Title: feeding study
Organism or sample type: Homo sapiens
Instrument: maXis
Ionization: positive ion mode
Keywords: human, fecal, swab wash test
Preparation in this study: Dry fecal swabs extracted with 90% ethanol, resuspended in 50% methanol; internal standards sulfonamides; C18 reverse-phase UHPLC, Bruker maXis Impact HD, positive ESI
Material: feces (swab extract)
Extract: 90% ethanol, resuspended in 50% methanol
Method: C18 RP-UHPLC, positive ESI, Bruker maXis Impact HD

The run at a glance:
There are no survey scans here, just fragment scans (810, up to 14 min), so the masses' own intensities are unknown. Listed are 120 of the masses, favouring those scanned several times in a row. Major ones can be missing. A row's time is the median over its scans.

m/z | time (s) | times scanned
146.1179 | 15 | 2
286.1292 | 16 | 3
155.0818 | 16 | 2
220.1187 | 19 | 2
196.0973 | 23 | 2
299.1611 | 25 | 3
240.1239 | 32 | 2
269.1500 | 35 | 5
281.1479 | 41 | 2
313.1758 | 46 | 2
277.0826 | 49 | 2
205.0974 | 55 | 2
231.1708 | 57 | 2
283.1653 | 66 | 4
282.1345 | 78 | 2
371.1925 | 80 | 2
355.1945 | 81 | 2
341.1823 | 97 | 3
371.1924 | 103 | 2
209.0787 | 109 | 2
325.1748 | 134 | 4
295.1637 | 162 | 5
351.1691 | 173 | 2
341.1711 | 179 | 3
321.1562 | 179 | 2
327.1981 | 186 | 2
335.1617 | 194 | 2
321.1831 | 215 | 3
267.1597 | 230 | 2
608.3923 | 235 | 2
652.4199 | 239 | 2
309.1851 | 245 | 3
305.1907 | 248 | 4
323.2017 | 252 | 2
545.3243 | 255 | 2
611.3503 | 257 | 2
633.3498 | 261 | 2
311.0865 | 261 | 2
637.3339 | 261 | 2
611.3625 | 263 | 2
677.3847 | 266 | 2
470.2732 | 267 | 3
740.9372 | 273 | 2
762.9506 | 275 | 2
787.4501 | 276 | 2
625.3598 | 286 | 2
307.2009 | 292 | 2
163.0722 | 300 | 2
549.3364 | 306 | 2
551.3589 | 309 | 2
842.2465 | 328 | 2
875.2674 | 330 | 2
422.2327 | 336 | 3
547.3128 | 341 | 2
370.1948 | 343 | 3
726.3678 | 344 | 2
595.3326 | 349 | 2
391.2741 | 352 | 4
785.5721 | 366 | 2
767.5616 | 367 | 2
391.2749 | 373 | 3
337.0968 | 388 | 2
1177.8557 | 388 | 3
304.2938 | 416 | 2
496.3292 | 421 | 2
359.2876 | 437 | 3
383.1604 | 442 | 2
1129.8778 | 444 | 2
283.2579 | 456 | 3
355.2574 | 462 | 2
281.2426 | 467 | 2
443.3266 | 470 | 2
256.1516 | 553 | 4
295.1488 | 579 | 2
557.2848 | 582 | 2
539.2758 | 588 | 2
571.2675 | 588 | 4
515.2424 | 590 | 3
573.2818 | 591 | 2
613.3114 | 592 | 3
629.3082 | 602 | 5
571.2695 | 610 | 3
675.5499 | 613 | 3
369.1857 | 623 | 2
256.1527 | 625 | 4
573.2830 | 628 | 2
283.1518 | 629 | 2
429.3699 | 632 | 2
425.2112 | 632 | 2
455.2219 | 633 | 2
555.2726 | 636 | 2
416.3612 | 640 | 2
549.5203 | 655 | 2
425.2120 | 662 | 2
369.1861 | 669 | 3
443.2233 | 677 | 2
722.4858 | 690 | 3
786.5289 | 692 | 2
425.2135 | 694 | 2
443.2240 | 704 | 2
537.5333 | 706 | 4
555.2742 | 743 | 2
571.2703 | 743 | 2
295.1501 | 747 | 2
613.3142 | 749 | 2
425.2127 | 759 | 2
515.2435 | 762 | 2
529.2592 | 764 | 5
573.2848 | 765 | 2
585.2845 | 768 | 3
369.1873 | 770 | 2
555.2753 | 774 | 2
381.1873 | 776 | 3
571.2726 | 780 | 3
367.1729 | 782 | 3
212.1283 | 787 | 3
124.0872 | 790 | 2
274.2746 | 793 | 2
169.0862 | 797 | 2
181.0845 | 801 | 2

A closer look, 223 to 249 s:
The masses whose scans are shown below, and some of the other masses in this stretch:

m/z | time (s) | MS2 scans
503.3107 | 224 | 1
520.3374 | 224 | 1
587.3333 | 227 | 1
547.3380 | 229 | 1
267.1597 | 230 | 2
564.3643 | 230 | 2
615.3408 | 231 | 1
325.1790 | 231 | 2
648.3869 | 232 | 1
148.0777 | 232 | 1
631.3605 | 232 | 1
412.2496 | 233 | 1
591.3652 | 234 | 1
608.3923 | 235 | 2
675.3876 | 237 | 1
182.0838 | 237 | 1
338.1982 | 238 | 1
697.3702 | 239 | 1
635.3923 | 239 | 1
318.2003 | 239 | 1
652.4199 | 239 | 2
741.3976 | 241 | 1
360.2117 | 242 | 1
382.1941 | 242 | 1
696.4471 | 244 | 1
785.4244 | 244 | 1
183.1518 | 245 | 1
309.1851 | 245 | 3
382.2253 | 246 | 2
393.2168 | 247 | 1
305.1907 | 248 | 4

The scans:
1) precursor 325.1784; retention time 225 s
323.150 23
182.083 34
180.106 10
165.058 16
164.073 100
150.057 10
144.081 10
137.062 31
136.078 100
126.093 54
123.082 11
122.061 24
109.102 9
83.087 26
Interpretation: Ion formula probably C16H25N2O5+. This spectrum alone may not be enough to confirm it. Some main peaks are unassigned, so the spectrum may be mixed.

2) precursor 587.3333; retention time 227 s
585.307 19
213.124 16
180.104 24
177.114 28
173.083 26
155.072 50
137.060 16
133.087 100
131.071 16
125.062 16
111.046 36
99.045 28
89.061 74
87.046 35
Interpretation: Ion formula probably C26H51O14+. This ion alone may not settle the call.

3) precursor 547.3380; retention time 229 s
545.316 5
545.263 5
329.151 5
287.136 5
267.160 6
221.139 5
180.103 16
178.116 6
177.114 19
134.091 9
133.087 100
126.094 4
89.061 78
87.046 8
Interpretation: [M+H]+ of C24H50O13, probably dodecaethylene glycol, OCCOCCOCCOCCOCCOCCOCCOCCOCCOCCOCCOCCO. This scan alone may not settle the call.
Candidates for C24H50O13 [M+H]+, with the chance of each:
  dodecaethylene glycol, OCCOCCOCCOCCOCCOCCOCCOCCOCCOCCOCCOCCO: 74%
  OCCOCCOCCOCCOCCOCCCCOCCOCCOCCOCCOCCOO: 4%
  not listed: 22%

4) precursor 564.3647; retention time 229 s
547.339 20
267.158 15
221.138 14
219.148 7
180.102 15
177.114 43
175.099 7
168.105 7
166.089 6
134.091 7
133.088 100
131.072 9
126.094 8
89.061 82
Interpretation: Elutes with scan 3, and the two masses fit one molecule, C24H50O13, as [M+H]+ there and [M+NH4]+ here. The ion is then C24H54NO13+.

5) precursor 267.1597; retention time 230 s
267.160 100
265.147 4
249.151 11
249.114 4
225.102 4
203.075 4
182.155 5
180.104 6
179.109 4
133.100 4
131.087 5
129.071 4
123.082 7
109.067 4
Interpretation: Neutral losses: H2O to 249.151. Composition C15H23O4+; not identified further.

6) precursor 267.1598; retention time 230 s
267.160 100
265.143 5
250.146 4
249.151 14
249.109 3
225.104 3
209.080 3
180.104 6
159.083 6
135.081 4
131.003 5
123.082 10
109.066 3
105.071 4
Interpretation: Neutral losses: H2O to 249.151. Small ions: 109.066 C7H9O+. Formula: undetermined. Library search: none.

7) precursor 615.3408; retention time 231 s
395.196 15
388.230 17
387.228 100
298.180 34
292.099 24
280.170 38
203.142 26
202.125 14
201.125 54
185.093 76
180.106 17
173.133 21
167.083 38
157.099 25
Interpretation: Ion formula probably C27H47N6O10+.

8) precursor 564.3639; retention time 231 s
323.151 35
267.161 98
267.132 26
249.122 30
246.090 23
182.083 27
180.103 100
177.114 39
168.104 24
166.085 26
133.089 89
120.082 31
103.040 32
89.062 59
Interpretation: Comes out with scan 3, and together they fit one molecule, C24H50O13, as [M+H]+ there and [M+NH4]+ here. The ion is then C24H54NO13+.

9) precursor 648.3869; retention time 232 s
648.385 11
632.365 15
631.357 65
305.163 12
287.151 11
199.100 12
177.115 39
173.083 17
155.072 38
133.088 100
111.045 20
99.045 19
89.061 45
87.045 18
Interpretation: Composition C28H58NO15+; not identified further.

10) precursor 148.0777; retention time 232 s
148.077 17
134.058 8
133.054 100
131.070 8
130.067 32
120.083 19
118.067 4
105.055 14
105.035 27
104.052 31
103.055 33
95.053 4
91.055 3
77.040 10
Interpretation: Neutral losses: H2O to 130.067, CO to 120.083, CH3NO to 103.055. Formula: undetermined. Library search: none.

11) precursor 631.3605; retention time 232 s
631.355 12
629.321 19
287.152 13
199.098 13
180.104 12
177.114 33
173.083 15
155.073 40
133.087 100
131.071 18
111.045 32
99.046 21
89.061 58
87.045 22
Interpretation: Ion formula probably C28H55O15+. This scan alone may not settle the call.

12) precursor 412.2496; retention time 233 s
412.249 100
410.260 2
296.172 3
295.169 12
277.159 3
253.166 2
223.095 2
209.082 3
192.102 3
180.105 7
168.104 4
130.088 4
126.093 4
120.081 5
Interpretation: Formula: undetermined. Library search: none.

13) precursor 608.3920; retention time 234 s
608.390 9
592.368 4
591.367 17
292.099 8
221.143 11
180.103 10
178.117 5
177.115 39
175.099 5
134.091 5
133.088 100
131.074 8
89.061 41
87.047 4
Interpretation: Neutral losses: NH3 to 591.367. Ion formula probably C26H58NO14+. This scan alone may not settle the call.

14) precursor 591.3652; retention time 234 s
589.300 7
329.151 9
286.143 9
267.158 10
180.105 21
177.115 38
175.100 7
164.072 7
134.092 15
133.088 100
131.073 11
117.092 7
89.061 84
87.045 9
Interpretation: Ion formula probably C26H55O14+. This scan alone may not settle the call. Some main peaks are unassigned, so the spectrum may be mixed.

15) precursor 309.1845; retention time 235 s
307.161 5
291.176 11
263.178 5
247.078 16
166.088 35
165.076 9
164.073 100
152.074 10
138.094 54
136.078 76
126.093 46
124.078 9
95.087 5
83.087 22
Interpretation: Neutral losses: H2O to 291.176. Small ions: 126.093 C7H12NO+, 95.087 C7H11+. Formula: undetermined. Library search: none.

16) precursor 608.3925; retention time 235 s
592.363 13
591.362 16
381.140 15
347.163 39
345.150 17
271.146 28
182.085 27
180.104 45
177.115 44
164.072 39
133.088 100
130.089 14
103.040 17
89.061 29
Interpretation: Neutral losses: NH3 to 591.362. Small ions: 89.061 C4H9O2+. Often a marker: 89.061 (polyethylene glycol unit); isomers are possible. Ranked ion formulas (unconfirmed): C32H54N3O8+, score 0.08. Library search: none.

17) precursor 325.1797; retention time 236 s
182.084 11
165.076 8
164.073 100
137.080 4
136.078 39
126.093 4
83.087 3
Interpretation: Ranked ion formulas (unconfirmed): C13H29N2O5S+, score 0.20. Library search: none.

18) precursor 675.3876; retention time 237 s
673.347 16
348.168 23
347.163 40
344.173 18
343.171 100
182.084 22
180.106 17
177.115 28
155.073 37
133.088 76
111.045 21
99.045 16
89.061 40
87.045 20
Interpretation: Ion formula probably C30H59O16+. This ion alone may not settle the call. Some main peaks are unassigned, so the spectrum may be mixed.

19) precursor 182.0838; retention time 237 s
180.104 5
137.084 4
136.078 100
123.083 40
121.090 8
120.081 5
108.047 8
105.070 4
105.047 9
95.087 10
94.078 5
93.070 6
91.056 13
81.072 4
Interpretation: Neutral losses: CH2O2 to 136.078. Small ions: 95.087 C7H11+. Formula: undetermined. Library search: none.

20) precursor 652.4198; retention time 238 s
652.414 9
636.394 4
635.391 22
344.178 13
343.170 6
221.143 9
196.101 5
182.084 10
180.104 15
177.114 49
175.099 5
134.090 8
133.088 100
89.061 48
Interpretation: Neutral losses: NH3 to 635.391. Ion formula probably C32H62NO12+. This spectrum alone may not be enough to confirm it.

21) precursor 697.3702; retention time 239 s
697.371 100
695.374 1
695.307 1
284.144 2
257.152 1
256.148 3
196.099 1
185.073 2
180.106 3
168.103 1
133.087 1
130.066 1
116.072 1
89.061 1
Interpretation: Small ions: 116.072 C5H10NO2+. Formula: undetermined. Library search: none.

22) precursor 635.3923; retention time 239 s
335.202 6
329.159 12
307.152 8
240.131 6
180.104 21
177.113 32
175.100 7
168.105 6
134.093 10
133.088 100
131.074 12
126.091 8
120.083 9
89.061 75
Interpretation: [M+H]+ of C28H58O15, probably HO-PEG14-OH, OCCOCCOCCOCCOCCOCCOCCOCCOCCOCCOCCOCCOCCOCCO. This scan alone may not settle the call.
Candidates for C28H58O15 [M+H]+, with the chance of each:
  HO-PEG14-OH, OCCOCCOCCOCCOCCOCCOCCOCCOCCOCCOCCOCCOCCOCCO: 73%
  not listed: 27%

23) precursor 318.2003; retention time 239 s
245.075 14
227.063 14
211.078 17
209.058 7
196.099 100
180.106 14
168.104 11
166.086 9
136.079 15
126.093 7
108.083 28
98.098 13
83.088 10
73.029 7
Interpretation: Small ions: 98.098 C6H12N+, 73.029 C3H5O2+. Formula: undetermined. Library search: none.

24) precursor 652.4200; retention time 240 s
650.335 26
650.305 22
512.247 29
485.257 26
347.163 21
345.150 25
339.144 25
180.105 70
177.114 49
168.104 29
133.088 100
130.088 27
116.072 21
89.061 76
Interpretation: Comes out with scan 22, and the two masses fit one molecule, C28H58O15, as [M+H]+ there and [M+NH4]+ here. From this scan alone: Ion formula probably C32H62NO12+. This spectrum alone may not be enough to confirm it.

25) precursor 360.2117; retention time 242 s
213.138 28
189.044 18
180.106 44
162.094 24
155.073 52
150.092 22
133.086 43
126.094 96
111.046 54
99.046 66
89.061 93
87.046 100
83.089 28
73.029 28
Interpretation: Small ions: 99.046 C5H7O2+, 89.061 C4H9O2+, 73.029 C3H5O2+. Often a marker: 89.061 (polyethylene glycol unit); isomers are possible. Formula: undetermined. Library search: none.

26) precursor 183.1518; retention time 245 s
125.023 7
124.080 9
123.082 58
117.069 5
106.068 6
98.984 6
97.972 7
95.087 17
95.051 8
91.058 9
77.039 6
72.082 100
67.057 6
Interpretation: Small ions: 95.087 C7H11+, 95.051 C6H7O+, 72.082 C4H10N+. Formula: undetermined. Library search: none.

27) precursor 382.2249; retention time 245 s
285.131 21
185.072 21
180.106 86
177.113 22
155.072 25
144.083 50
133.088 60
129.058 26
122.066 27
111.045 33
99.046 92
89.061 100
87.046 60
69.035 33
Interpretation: Ion formula probably C20H32NO6+. This scan alone may not settle the call.
Candidates for C20H33NO7 [M+H-H2O]+, with the chance of each:
  candoxatrilat, COCCOCC(CC1(C(=O)NC2CCC(C(=O)O)CC2)CCCC1)C(=O)O: 11%
  not listed: 89%

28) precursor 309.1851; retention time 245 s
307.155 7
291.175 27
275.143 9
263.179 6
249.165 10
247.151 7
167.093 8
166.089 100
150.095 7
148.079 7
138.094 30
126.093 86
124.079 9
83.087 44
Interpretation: Neutral losses: H2O to 291.175. Small ions: 83.087 C6H11+. Formula: undetermined. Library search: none.

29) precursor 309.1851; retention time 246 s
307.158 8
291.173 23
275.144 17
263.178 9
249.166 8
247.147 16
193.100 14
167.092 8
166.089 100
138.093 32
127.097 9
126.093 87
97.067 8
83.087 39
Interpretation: Neutral losses: H2O to 291.173. Small ions: 83.087 C6H11+. Formula: undetermined. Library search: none.

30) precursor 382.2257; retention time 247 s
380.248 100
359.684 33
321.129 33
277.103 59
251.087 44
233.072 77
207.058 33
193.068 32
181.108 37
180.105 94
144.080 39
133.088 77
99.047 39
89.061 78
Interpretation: Ion formula probably C20H32NO6+. This scan alone may not settle the call. Some main peaks are unassigned, so the spectrum may be mixed.

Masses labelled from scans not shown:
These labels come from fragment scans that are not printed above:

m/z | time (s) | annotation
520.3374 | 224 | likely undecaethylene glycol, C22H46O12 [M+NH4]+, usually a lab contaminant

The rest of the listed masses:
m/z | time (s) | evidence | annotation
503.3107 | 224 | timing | probably [M+H]+ of the molecule that gives 520.3374 (likely undecaethylene glycol), usually a lab contaminant
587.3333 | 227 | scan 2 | tentatively C26H51O14+
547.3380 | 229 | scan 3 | likely dodecaethylene glycol, C24H50O13 [M+H]+, usually a lab contaminant
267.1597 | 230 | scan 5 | probably C15H23O4+
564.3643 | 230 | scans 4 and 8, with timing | probably [M+NH4]+ of the molecule that gives 547.3380 (likely dodecaethylene glycol), usually a lab contaminant
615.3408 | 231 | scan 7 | tentatively C27H47N6O10+
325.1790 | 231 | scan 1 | tentatively C16H25N2O5+ (the spectrum may be mixed)
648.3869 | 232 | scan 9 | C28H58NO15+
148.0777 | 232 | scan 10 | unknown
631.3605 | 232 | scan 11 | tentatively C28H55O15+
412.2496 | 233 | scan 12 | unknown
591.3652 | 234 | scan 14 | tentatively C26H55O14+ (the spectrum may be mixed), in a PEG-type series, so probably a contaminant
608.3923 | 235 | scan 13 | tentatively C26H58NO14+, in a PEG-type series, so probably a contaminant
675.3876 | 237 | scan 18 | tentatively C30H59O16+ (the spectrum may be mixed)
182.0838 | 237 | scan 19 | unknown
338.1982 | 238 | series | likely an ethoxylated polymer, one of a series with steps of C2H4O
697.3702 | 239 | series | likely an ethoxylated polymer, one of a series with steps of C2H4O
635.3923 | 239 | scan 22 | likely HO-PEG14-OH, C28H58O15 [M+H]+, usually a lab contaminant
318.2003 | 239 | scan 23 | unknown
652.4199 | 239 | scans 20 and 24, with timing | tentatively C32H62NO12+, though it may just be [M+NH4]+ of the molecule that gives 635.3923 (likely HO-PEG14-OH), usually a lab contaminant
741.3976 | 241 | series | likely an ethoxylated polymer, one of a series with steps of C2H4O
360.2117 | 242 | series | likely an ethoxylated polymer, one of a series with steps of C2H4O
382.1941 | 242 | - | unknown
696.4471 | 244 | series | likely an ethoxylated polymer, one of a series with steps of C2H4O
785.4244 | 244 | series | likely an ethoxylated polymer, one of a series with steps of C2H4O
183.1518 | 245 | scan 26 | unknown
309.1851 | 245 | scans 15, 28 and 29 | unknown
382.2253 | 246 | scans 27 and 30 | tentatively C20H32NO6+, in a PEG-type series, so probably a contaminant
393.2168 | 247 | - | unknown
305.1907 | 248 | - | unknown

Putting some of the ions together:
- At 224 s, 2 masses probably come from one molecule, likely undecaethylene glycol (C22H46O12), usually a lab contaminant: 520.3374 [M+NH4]+ and 503.3107 [M+H]+.
- At 229 s, 2 masses probably come from one molecule, likely dodecaethylene glycol (C24H50O13), usually a lab contaminant: 547.3380 [M+H]+ and 564.3643 [M+NH4]+.